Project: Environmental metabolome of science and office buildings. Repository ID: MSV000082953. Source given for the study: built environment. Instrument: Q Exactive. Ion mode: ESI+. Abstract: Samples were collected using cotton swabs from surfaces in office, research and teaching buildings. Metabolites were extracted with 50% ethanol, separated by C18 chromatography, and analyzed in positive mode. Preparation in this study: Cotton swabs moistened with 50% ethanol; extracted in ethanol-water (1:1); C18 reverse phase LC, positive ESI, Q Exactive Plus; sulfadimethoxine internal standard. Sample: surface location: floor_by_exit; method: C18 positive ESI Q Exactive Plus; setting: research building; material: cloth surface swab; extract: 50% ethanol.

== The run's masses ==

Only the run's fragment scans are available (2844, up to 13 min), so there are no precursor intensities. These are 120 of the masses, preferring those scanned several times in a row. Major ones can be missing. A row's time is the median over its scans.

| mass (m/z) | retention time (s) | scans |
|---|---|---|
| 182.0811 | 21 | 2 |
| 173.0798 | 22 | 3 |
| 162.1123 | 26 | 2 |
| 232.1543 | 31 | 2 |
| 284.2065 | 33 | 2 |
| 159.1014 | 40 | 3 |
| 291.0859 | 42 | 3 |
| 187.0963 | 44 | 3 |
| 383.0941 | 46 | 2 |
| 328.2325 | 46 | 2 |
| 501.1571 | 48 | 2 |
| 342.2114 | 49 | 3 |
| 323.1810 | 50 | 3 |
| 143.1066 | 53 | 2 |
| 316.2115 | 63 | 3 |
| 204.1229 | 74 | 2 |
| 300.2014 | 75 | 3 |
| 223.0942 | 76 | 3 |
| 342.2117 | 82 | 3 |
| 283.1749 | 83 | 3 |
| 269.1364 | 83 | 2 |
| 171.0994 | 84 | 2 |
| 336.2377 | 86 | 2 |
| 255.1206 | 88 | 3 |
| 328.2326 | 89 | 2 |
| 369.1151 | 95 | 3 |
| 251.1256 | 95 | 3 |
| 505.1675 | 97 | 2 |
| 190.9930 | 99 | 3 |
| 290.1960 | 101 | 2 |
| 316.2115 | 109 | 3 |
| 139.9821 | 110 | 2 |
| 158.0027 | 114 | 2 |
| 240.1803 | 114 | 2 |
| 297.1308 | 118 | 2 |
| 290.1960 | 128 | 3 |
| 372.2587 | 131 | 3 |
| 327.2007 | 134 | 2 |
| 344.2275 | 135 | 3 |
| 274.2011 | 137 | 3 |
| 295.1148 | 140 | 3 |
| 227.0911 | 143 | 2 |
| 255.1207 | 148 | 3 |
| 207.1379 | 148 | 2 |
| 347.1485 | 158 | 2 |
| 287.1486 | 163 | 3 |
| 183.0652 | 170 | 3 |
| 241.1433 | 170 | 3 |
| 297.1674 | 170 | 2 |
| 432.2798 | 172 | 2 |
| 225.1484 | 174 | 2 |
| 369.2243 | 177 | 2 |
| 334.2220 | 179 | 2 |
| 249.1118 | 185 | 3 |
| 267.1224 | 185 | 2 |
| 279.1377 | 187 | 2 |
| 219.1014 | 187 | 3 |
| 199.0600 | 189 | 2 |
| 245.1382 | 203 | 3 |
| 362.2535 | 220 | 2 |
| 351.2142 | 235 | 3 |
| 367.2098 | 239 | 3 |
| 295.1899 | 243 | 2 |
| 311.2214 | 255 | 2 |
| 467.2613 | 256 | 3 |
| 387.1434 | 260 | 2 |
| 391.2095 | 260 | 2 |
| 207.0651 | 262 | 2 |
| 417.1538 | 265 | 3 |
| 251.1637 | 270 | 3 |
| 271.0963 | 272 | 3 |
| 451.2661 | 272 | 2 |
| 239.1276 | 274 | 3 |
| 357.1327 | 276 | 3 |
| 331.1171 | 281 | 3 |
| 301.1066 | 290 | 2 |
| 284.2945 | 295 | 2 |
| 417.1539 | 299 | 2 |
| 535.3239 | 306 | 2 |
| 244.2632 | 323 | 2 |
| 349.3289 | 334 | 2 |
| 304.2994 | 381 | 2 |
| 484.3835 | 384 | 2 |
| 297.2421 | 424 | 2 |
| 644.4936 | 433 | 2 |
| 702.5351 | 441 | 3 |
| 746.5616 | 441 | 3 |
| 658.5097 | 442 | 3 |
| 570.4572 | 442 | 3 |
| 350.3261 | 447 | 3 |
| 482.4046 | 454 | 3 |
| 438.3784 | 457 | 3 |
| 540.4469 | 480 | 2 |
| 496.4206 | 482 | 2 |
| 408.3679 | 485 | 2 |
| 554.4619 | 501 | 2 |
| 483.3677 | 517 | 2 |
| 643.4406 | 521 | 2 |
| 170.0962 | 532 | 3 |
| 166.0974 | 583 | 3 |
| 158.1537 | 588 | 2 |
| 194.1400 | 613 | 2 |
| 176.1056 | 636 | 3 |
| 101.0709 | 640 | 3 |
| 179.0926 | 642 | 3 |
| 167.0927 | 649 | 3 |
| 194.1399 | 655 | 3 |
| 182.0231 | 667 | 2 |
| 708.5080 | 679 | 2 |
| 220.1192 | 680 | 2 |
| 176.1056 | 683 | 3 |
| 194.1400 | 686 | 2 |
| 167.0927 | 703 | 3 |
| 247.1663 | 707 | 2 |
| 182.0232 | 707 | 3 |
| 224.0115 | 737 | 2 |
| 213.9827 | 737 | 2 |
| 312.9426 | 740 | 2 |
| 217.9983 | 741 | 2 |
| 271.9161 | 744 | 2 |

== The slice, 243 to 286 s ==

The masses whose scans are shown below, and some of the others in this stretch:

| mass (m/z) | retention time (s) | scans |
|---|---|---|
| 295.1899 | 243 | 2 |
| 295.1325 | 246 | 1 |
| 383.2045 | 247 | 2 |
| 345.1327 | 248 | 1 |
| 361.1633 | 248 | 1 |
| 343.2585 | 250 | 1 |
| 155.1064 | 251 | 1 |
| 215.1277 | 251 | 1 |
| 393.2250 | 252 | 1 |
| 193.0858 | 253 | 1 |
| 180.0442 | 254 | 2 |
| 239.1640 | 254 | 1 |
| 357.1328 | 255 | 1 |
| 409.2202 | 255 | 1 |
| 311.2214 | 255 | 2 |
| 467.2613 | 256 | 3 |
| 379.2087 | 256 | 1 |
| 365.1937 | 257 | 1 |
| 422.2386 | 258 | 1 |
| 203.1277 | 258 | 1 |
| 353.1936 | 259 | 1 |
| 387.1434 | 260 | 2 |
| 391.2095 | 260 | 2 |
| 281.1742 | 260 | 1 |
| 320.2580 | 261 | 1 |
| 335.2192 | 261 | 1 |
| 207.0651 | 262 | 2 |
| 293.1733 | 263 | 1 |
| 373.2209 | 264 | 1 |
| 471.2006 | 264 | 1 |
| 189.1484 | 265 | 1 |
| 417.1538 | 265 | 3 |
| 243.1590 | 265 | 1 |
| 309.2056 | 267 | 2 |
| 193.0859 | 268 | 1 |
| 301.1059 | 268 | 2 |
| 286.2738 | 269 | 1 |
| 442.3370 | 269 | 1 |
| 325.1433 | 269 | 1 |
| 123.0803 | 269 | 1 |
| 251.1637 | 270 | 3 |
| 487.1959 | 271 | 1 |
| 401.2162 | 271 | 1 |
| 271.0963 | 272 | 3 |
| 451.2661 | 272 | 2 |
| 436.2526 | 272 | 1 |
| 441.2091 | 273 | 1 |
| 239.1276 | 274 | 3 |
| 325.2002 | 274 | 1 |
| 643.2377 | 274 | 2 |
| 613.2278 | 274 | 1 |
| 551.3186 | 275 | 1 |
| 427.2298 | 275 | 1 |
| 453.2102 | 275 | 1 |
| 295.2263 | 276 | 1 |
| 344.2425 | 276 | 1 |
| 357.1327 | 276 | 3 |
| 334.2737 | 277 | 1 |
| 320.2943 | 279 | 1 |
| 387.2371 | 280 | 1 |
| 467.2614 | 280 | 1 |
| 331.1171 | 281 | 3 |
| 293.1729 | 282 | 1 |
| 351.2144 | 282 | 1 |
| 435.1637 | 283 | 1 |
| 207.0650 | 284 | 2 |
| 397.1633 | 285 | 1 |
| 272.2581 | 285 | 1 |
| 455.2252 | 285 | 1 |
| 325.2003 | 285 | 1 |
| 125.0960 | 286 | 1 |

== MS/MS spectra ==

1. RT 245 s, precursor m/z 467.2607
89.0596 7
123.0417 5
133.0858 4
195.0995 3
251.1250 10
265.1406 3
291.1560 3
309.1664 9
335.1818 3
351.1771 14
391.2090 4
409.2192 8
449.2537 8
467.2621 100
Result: Likely formula C23H40O8 ([M+Na]+, ion C23H40NaO8+). This scan alone may not settle the call. Estimated probability 0.75.
Peak formulas, by exact mass:
  467.2621 C23H40NaO8+ (precursor)
  409.2192 C20H34NaO7+
  391.2090 C20H32NaO6+
  351.1771 C17H28NaO6+
  335.1818 C17H28NaO5+
  309.1664 C15H26NaO5+
  291.1560 C15H24NaO4+
  265.1406 C13H22NaO4+
  251.1250 C12H20NaO4+
  195.0995 C9H16NaO3+
  133.0858 C6H13O3+
  123.0417 C5H8NaO2+
  89.0596 C4H9O2+

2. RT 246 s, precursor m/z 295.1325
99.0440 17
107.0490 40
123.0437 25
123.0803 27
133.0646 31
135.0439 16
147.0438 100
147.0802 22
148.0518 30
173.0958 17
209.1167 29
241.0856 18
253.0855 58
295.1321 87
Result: Ion formula C19H19O3+; adduct and structure open. Estimated probability 0.99.
Peak formulas, by exact mass:
  295.1321 C19H19O3+ (precursor)
  253.0855 C16H13O3+
  241.0856 C15H13O3+
  173.0958 C12H13O+
  148.0518 C9H8O2+•
  147.0802 C10H11O+
  147.0438 C9H7O2+
  135.0439 C8H7O2+
  133.0646 C9H9O+
  123.0803 C8H11O+
  123.0437 C7H7O2+
  107.0490 C7H7O+
  99.0440 C5H7O2+

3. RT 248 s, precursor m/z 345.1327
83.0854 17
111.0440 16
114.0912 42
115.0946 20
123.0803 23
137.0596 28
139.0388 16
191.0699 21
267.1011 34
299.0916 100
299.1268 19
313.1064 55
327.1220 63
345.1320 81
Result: Likely formula C19H20O6 ([M+H]+, ion C19H21O6+). Estimated probability 0.96.
Peak formulas, by exact mass:
  345.1320 C19H21O6+ (precursor)
  327.1220 C19H19O5+
  313.1064 C18H17O5+
  299.1268 C18H19O4+
  299.0916 C17H15O5+
  267.1011 C17H15O3+
  191.0699 C11H11O3+
  139.0388 C7H7O3+
  137.0596 C8H9O2+
  123.0803 C8H11O+
  111.0440 C6H7O2+
  83.0854 C6H11+

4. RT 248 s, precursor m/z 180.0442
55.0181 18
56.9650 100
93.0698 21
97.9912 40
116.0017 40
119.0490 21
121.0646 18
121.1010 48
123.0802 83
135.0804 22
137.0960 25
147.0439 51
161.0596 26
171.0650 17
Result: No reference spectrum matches. No confident formula. Low-mass fragments fit 55.0181 C3H3O+.

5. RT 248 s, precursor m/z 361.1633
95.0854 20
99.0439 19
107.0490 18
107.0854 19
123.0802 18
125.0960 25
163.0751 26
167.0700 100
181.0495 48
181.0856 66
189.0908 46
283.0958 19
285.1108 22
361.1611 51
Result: The ion at 181.0856 would be the monomer if this is a proton-bound dimer. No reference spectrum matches. Ranked ion formulas (unconfirmed): C20H25O6+ 0.27. Low-mass fragments fit 125.0960 C8H13O+, 123.0802 C8H11O+, 107.0854 C8H11+, 107.0490 C7H7O+, 99.0439 C5H7O2+, 95.0854 C7H11+.

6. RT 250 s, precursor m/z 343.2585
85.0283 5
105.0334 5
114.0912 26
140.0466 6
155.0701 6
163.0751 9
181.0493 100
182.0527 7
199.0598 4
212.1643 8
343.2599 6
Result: Ion formula C18H35N2O4+; adduct and structure open. Another ion of the same compound would help confirm this. Estimated probability 0.92.
Peak formulas, by exact mass:
  343.2599 C18H35N2O4+ (precursor)
  212.1643 C12H22NO2+
  181.0493 C9H9O4+
  163.0751 C10H11O2+
  155.0701 C8H11O3+
  114.0912 C6H12NO+
  105.0334 C7H5O+
  85.0283 C4H5O2+

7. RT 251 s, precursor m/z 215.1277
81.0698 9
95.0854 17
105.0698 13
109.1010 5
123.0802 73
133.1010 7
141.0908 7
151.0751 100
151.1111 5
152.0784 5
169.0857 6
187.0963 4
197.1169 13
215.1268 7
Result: Ion formula C11H19O4+; adduct and structure open. Estimated probability 1.00.
Peak formulas, by exact mass:
  215.1268 C11H19O4+ (precursor)
  197.1169 C11H17O3+
  187.0963 C9H15O4+
  169.0857 C9H13O3+
  151.1111 C10H15O+
  151.0751 C9H11O2+
  141.0908 C8H13O2+
  133.1010 C10H13+
  123.0802 C8H11O+
  109.1010 C8H13+
  105.0698 C8H9+
  95.0854 C7H11+
  81.0698 C6H9+

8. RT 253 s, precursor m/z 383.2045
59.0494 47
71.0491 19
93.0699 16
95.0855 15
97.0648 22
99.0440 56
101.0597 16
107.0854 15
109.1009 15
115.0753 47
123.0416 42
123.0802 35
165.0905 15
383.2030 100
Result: Ion formula C18H32NaO7+; adduct and structure open. Another ion of the same compound would help confirm this. Estimated probability 0.90.
Peak formulas, by exact mass:
  383.2030 C18H32NaO7+ (precursor)
  165.0905 C10H13O2+
  123.0802 C8H11O+
  123.0416 C5H8NaO2+
  115.0753 C6H11O2+
  109.1009 C8H13+
  107.0854 C8H11+
  101.0597 C5H9O2+
  99.0440 C5H7O2+
  97.0648 C6H9O+
  95.0855 C7H11+
  93.0699 C7H9+
  71.0491 C4H7O+
  59.0494 C3H7O+

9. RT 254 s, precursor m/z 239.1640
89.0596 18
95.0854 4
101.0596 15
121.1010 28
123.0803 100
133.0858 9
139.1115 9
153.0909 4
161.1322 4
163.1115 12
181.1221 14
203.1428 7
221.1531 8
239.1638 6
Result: Ion formula C14H23O3+; adduct and structure open. Estimated probability 0.97.
Peak formulas, by exact mass:
  239.1638 C14H23O3+ (precursor)
  221.1531 C14H21O2+
  203.1428 C14H19O+
  181.1221 C11H17O2+
  163.1115 C11H15O+
  161.1322 C12H17+
  153.0909 C9H13O2+
  139.1115 C9H15O+
  123.0803 C8H11O+
  121.1010 C9H13+
  101.0596 C5H9O2+
  95.0854 C7H11+

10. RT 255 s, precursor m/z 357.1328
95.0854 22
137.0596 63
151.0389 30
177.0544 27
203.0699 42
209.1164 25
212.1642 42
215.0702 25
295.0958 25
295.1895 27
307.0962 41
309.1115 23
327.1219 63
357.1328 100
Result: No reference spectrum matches. No confident formula. Losses from the precursor: CH2O to 327.1219. Low-mass fragments fit 137.0596 C8H9O2+, 95.0854 C7H11+.

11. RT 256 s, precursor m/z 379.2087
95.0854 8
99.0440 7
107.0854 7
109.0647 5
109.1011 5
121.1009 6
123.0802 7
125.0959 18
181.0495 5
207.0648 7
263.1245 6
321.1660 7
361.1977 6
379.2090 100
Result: Ion formula C19H32NaO6+; adduct and structure open. Another ion of the same compound would help confirm this. Estimated probability 0.95.
Peak formulas, by exact mass:
  379.2090 C19H32NaO6+ (precursor)
  361.1977 C19H30NaO5+
  321.1660 C16H26NaO5+
  263.1245 C13H20NaO4+
  207.0648 C11H11O4+
  181.0495 C9H9O4+
  125.0959 C8H13O+
  123.0802 C8H11O+
  121.1009 C9H13+
  109.1011 C8H13+
  109.0647 C7H9O+
  107.0854 C8H11+
  99.0440 C5H7O2+
  95.0854 C7H11+

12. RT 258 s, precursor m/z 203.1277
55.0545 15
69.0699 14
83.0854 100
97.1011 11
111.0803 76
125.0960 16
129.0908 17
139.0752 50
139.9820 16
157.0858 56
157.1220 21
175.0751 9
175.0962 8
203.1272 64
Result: Ion formula C10H19O4+; adduct and structure open. Estimated probability 1.00. Class: Fatty Acyls.
Peak formulas, by exact mass:
  203.1272 C10H19O4+ (precursor)
  175.0962 C8H15O4+
  157.1220 C9H17O2+
  157.0858 C8H13O3+
  139.0752 C8H11O2+
  129.0908 C7H13O2+
  125.0960 C8H13O+
  111.0803 C7H11O+
  97.1011 C7H13+
  83.0854 C6H11+
  69.0699 C5H9+
  55.0545 C4H7+

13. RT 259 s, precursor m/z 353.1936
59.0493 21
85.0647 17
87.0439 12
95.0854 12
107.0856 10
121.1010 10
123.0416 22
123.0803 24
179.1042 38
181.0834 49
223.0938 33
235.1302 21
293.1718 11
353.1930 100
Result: Likely formula C17H30O6 ([M+Na]+, ion C17H30NaO6+). Estimated probability 0.82.
Peak formulas, by exact mass:
  353.1930 C17H30NaO6+ (precursor)
  293.1718 C15H26NaO4+
  235.1302 C12H20NaO3+
  223.0938 C10H16NaO4+
  181.0834 C8H14NaO3+
  179.1042 C9H16NaO2+
  123.0803 C8H11O+
  123.0416 C5H8NaO2+
  121.1010 C9H13+
  107.0856 C8H11+
  95.0854 C7H11+
  87.0439 C4H7O2+
  85.0647 C5H9O+
  59.0493 C3H7O+

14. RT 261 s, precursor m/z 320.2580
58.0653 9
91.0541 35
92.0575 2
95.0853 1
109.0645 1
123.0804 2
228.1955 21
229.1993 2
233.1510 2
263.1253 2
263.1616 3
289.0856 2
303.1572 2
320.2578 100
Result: Likely formula C20H34NO2 ([M]+, ion C20H34NO2+). Estimated probability 0.92.
Peak formulas, by exact mass:
  320.2578 C20H34NO2+ (precursor)
  228.1955 C13H26NO2+
  123.0804 C8H11O+
  91.0541 C7H7+
  58.0653 C3H8N+
Ranked candidates for C20H34NO2 [M]+:
  C[N+](C)(CCCCCCCCCCC(=O)O)Cc1ccccc1 (in silico) (21%)
  not listed (79%)

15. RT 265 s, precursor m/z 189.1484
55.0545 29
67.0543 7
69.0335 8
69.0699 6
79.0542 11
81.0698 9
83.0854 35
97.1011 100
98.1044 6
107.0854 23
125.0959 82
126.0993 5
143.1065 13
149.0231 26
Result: Likely formula C10H20O3 ([M+H]+, ion C10H21O3+). Estimated probability 0.96. Class: Fatty Acyls.
Peak formulas, by exact mass:
  143.1065 C8H15O2+
  125.0959 C8H13O+
  107.0854 C8H11+
  97.1011 C7H13+
  83.0854 C6H11+
  81.0698 C6H9+
  79.0542 C6H7+
  69.0699 C5H9+
  69.0335 C4H5O+
  67.0543 C5H7+
  55.0545 C4H7+

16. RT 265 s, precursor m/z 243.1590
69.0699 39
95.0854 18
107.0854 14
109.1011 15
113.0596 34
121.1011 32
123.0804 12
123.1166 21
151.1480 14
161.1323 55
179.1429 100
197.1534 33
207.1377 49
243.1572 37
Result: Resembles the [M+H]+ spectrum of Dodecanedioic acid (O=C(O)CCCCCCCCCCC(=O)O, m/z 231.1591); the precursor differs by +C. That gives C13H22O4 ([M+H]+). Treat the relationship as a lead only.
Peak formulas, by exact mass:
  243.1572 C13H23O4+ (precursor)
  207.1377 C13H19O2+
  197.1534 C12H21O2+
  179.1429 C12H19O+
  161.1323 C12H17+
  123.1166 C9H15+
  123.0804 C8H11O+
  121.1011 C9H13+
  113.0596 C6H9O2+
  109.1011 C8H13+
  107.0854 C8H11+
  95.0854 C7H11+
  69.0699 C5H9+

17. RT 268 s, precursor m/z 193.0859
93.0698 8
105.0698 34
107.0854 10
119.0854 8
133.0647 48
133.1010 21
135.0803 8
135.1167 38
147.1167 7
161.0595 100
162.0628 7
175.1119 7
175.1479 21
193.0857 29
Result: Ion formula C11H13O3+; adduct and structure open. Estimated probability 1.00.
Peak formulas, by exact mass:
  193.0857 C11H13O3+ (precursor)
  161.0595 C10H9O2+
  135.0803 C9H11O+
  133.0647 C9H9O+
  119.0854 C9H11+
  107.0854 C8H11+
  105.0698 C8H9+
  93.0698 C7H9+

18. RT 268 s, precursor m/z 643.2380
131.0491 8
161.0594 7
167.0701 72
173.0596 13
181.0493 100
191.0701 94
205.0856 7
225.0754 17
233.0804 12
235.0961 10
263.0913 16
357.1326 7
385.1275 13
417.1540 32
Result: Likely formula C33H38O13 ([M+H]+, ion C33H39O13+). Estimated probability 0.88. Class: Furanoid lignans.
Peak formulas, by exact mass:
  417.1540 C22H25O8+
  385.1275 C21H21O7+
  357.1326 C20H21O6+
  263.0913 C14H15O5+
  235.0961 C13H15O4+
  233.0804 C13H13O4+
  225.0754 C11H13O5+
  205.0856 C12H13O3+
  191.0701 C11H11O3+
  181.0493 C9H9O4+
  173.0596 C11H9O2+
  167.0701 C9H11O3+
  161.0594 C10H9O2+
  131.0491 C9H7O+

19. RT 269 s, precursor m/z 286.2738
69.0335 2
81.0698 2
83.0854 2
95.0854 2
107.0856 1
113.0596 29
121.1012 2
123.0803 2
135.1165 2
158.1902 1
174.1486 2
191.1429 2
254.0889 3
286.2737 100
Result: Likely formula C17H36NO2 ([M]+, ion C17H36NO2+). Estimated probability 0.70. Class: Fatty Acyls.
Peak formulas, by exact mass:
  286.2737 C17H36NO2+ (precursor)
  174.1486 C9H20NO2+
  158.1902 C10H24N+
  135.1165 C10H15+
  123.0803 C8H11O+
  121.1012 C9H13+
  113.0596 C6H9O2+
  107.0856 C8H11+
  95.0854 C7H11+
  83.0854 C6H11+
  81.0698 C6H9+
  69.0335 C4H5O+
Ranked candidates for C17H36NO2 [M]+:
  CCCCCCCC[N+](C)(C)CCCCCCC(=O)O (in silico) (14%)
  not listed (86%)

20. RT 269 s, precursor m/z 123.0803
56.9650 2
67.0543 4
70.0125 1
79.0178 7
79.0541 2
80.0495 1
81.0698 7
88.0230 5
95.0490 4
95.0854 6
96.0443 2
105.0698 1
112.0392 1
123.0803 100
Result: Likely formula C8H10O ([M+H]+, ion C8H11O+). Estimated probability 0.94.
Peak formulas, by exact mass:
  123.0803 C8H11O+ (precursor)
  105.0698 C8H9+
  95.0854 C7H11+
  95.0490 C6H7O+
  81.0698 C6H9+
  79.0541 C6H7+
  79.0178 C5H3O+
  67.0543 C5H7+

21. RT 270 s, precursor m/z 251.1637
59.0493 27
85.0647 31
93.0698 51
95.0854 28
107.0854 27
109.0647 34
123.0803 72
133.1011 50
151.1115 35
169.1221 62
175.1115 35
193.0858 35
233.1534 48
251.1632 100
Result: Ion formula C15H23O3+; adduct and structure open. Estimated probability 1.00.
Peak formulas, by exact mass:
  251.1632 C15H23O3+ (precursor)
  233.1534 C15H21O2+
  193.0858 C11H13O3+
  175.1115 C12H15O+
  169.1221 C10H17O2+
  151.1115 C10H15O+
  133.1011 C10H13+
  123.0803 C8H11O+
  109.0647 C7H9O+
  107.0854 C8H11+
  95.0854 C7H11+
  93.0698 C7H9+
  85.0647 C5H9O+
  59.0493 C3H7O+

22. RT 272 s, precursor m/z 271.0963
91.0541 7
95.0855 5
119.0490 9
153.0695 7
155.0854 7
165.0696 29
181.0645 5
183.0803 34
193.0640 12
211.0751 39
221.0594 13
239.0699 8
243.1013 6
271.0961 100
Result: Ion formula C16H15O4+; adduct and structure open. Estimated probability 1.00. Class: Stilbenes.
Peak formulas, by exact mass:
  271.0961 C16H15O4+ (precursor)
  243.1013 C15H15O3+
  239.0699 C15H11O3+
  221.0594 C15H9O2+
  211.0751 C14H11O2+
  193.0640 C14H9O+
  183.0803 C13H11O+
  181.0645 C13H9O+
  165.0696 C13H9+
  155.0854 C12H11+
  153.0695 C12H9+
  119.0490 C8H7O+
  91.0541 C7H7+

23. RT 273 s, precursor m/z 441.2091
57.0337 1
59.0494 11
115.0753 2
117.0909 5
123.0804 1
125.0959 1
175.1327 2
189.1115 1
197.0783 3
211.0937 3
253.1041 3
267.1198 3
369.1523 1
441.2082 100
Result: Likely formula C20H34O9 ([M+Na]+, ion C20H34NaO9+). Estimated probability 0.96.
Peak formulas, by exact mass:
  441.2082 C20H34NaO9+ (precursor)
  369.1523 C16H26NaO8+
  267.1198 C12H20NaO5+
  253.1041 C11H18NaO5+
  211.0937 C9H16NaO4+
  197.0783 C8H14NaO4+
  189.1115 C9H17O4+
  175.1327 C9H19O3+
  125.0959 C8H13O+
  123.0804 C8H11O+
  117.0909 C6H13O2+
  115.0753 C6H11O2+
  59.0494 C3H7O+
  57.0337 C3H5O+

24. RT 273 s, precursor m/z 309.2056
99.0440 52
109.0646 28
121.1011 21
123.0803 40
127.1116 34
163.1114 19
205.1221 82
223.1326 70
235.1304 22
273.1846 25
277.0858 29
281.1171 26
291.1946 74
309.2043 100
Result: Ion formula C18H29O4+; adduct and structure open. Estimated probability 0.99.
Peak formulas, by exact mass:
  309.2043 C18H29O4+ (precursor)
  291.1946 C18H27O3+
  273.1846 C18H25O2+
  223.1326 C13H19O3+
  205.1221 C13H17O2+
  163.1114 C11H15O+
  127.1116 C8H15O+
  123.0803 C8H11O+
  121.1011 C9H13+
  109.0646 C7H9O+
  99.0440 C5H7O2+

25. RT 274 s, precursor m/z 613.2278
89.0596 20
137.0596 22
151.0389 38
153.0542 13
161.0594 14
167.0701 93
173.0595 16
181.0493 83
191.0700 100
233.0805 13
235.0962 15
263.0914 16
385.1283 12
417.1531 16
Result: Likely formula C32H36O12 ([M+H]+, ion C32H37O12+). Estimated probability 0.92. Class: Furanoid lignans.
Peak formulas, by exact mass:
  417.1531 C22H25O8+
  385.1283 C21H21O7+
  263.0914 C14H15O5+
  235.0962 C13H15O4+
  233.0805 C13H13O4+
  191.0700 C11H11O3+
  181.0493 C9H9O4+
  173.0595 C11H9O2+
  167.0701 C9H11O3+
  161.0594 C10H9O2+
  153.0542 C8H9O3+
  151.0389 C8H7O3+
  137.0596 C8H9O2+
  89.0596 C4H9O2+

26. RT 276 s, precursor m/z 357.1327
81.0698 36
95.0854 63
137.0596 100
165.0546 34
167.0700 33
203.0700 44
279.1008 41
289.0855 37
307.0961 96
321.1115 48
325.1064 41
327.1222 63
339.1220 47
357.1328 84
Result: Ion formula C20H21O6+; adduct and structure open. Estimated probability 1.00.
Peak formulas, by exact mass:
  357.1328 C20H21O6+ (precursor)
  339.1220 C20H19O5+
  327.1222 C19H19O5+
  325.1064 C19H17O5+
  321.1115 C20H17O4+
  307.0961 C19H15O4+
  289.0855 C19H13O3+
  279.1008 C18H15O3+
  203.0700 C12H11O3+
  167.0700 C9H11O3+
  165.0546 C9H9O3+
  137.0596 C8H9O2+
  95.0854 C7H11+
  81.0698 C6H9+

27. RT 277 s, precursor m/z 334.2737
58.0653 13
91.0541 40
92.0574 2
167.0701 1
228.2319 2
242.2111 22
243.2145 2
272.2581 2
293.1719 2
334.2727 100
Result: Likely formula C21H36NO2 ([M]+, ion C21H36NO2+). Estimated probability 0.97. Class: Benzene and substituted derivatives.
Peak formulas, by exact mass:
  334.2727 C21H36NO2+ (precursor)
  242.2111 C14H28NO2+
  228.2319 C14H30NO+
  91.0541 C7H7+
  58.0653 C3H8N+
Ranked candidates for C21H36NO2 [M]+:
  C[N+](C)(CCCCCCCCCCCC(=O)O)Cc1ccccc1 (in silico) (20%)
  not listed (80%)

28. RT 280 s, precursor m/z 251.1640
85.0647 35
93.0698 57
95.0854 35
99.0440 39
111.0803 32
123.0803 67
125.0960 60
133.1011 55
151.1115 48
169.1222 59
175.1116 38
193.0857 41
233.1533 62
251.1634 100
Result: Likely formula C15H22O3 ([M+H]+, ion C15H23O3+). Estimated probability 0.85.
Peak formulas, by exact mass:
  251.1634 C15H23O3+ (precursor)
  233.1533 C15H21O2+
  193.0857 C11H13O3+
  175.1116 C12H15O+
  169.1222 C10H17O2+
  151.1115 C10H15O+
  133.1011 C10H13+
  125.0960 C8H13O+
  123.0803 C8H11O+
  111.0803 C7H11O+
  99.0440 C5H7O2+
  95.0854 C7H11+
  93.0698 C7H9+
  85.0647 C5H9O+
Ranked candidates for C15H22O3 [M+H]+:
  2-cis,4-trans-xanthoxin, CC(C=CC12OC1(C)CC(O)CC2(C)C)=CC=O (40%)
  CC(C=CC12OC(CC1(C)C)CC2(C)O)=CC=O (9%)
  pentadeca-3,12-diene-2,8,14-trione, CC(=O)C=CCCCC(=O)CCCC=CC(C)=O (8%)
  CC(=O)C=CC1C(C2(C)CCC(=O)O2)CC1(C)C (7%)
  [(2E)-2,6-dimethyl-10-oxoundeca-2,6,8-trienyl] acetate, CC(=O)C=CC=C(C)CCC=C(C)COC(C)=O (5%)
  not listed (31%)

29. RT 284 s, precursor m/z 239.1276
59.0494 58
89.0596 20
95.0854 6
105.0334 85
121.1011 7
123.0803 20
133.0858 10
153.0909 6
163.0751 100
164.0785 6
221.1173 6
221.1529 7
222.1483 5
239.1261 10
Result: Likely formula C13H18O4 ([M+H]+, ion C13H19O4+). Estimated probability 0.99. Class: Benzene and substituted derivatives.
Peak formulas, by exact mass:
  239.1261 C13H19O4+ (precursor)
  221.1173 C13H17O3+
  163.0751 C10H11O2+
  153.0909 C9H13O2+
  133.0858 C6H13O3+
  123.0803 C8H11O+
  121.1011 C9H13+
  105.0334 C7H5O+
  95.0854 C7H11+
  89.0596 C4H9O2+
  59.0494 C3H7O+
Ranked candidates for C13H18O4 [M+H]+:
  1-(2-hydroxypropoxy)propan-2-yl benzoate, CC(O)COCC(C)OC(=O)c1ccccc1 (10%)
  not listed (90%)

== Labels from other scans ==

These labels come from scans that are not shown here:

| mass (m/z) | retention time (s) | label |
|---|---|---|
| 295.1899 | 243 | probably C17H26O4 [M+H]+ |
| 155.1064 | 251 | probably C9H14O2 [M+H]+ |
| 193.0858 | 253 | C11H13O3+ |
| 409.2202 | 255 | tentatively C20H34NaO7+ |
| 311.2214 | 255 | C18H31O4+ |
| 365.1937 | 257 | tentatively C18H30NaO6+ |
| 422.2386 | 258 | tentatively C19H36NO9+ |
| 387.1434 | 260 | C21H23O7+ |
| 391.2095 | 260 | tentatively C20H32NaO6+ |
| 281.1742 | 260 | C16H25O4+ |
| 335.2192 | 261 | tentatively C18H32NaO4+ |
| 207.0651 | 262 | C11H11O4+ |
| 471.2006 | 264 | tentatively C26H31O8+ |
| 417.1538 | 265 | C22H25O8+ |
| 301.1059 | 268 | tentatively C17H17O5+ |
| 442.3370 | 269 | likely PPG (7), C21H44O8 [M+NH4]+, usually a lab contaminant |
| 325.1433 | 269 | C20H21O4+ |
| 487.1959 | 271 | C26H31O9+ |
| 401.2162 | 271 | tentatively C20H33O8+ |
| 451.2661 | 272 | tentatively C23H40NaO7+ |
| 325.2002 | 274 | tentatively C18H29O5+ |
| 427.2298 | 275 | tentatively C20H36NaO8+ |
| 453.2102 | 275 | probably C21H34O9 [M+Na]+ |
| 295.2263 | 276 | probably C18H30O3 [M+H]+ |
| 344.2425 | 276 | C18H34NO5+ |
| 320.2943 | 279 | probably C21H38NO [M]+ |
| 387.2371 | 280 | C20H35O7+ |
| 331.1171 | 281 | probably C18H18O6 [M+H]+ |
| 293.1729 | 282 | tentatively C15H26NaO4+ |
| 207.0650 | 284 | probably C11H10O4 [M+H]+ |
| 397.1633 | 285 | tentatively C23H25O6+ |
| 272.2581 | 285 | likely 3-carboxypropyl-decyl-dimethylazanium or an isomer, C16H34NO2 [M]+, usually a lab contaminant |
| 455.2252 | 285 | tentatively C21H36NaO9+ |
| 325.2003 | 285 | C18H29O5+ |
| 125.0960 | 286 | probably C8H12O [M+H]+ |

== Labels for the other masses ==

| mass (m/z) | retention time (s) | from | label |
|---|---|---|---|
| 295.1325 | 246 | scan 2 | C19H19O3+ |
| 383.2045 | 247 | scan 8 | probably C18H32NaO7+ |
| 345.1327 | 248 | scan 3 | probably C19H20O6 [M+H]+ |
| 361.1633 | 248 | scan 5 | not assigned |
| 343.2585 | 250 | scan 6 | probably C18H35N2O4+ |
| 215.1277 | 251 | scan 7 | C11H19O4+ |
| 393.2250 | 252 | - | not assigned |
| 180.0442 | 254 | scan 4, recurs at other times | not assigned (perhaps background, or a peak's tail) |
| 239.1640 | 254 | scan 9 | C14H23O3+ |
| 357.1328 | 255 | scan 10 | not assigned |
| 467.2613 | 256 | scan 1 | probably C23H40O8 [M+Na]+ |
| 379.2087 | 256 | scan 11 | probably C19H32NaO6+ |
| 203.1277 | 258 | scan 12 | C10H19O4+ |
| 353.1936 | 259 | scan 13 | probably C17H30O6 [M+Na]+ |
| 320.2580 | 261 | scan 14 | probably C20H34NO2 [M]+ |
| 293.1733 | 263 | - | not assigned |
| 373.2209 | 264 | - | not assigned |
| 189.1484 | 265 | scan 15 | probably C10H20O3 [M+H]+ |
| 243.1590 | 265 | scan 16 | probably C13H22O4 [M+H]+ |
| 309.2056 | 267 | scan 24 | C18H29O4+ |
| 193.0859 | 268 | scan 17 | C11H13O3+ |
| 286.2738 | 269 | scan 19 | probably C17H36NO2 [M]+ |
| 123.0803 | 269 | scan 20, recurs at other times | probably C8H10O [M+H]+ (perhaps background, or a peak's tail) |
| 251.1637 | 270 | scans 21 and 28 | probably C15H22O3 [M+H]+ |
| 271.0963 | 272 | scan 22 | C16H15O4+ |
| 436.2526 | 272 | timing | probably [M+NH4]+ of the molecule that gives 441.2091 (C20H34O9) |
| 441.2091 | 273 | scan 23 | probably C20H34O9 [M+Na]+ |
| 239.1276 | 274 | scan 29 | probably C13H18O4 [M+H]+ |
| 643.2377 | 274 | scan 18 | probably C33H38O13 [M+H]+ |
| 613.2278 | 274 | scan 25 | probably C32H36O12 [M+H]+ |
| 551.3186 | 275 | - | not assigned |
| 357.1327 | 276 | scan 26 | C20H21O6+ |
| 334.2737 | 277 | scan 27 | probably C21H36NO2 [M]+ |
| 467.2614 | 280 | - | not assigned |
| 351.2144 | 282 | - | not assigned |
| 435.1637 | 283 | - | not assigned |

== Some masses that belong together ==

- At 273 s, 2 masses probably come from one molecule, C20H34O9: 441.2091 [M+Na]+ and 436.2526 [M+NH4]+.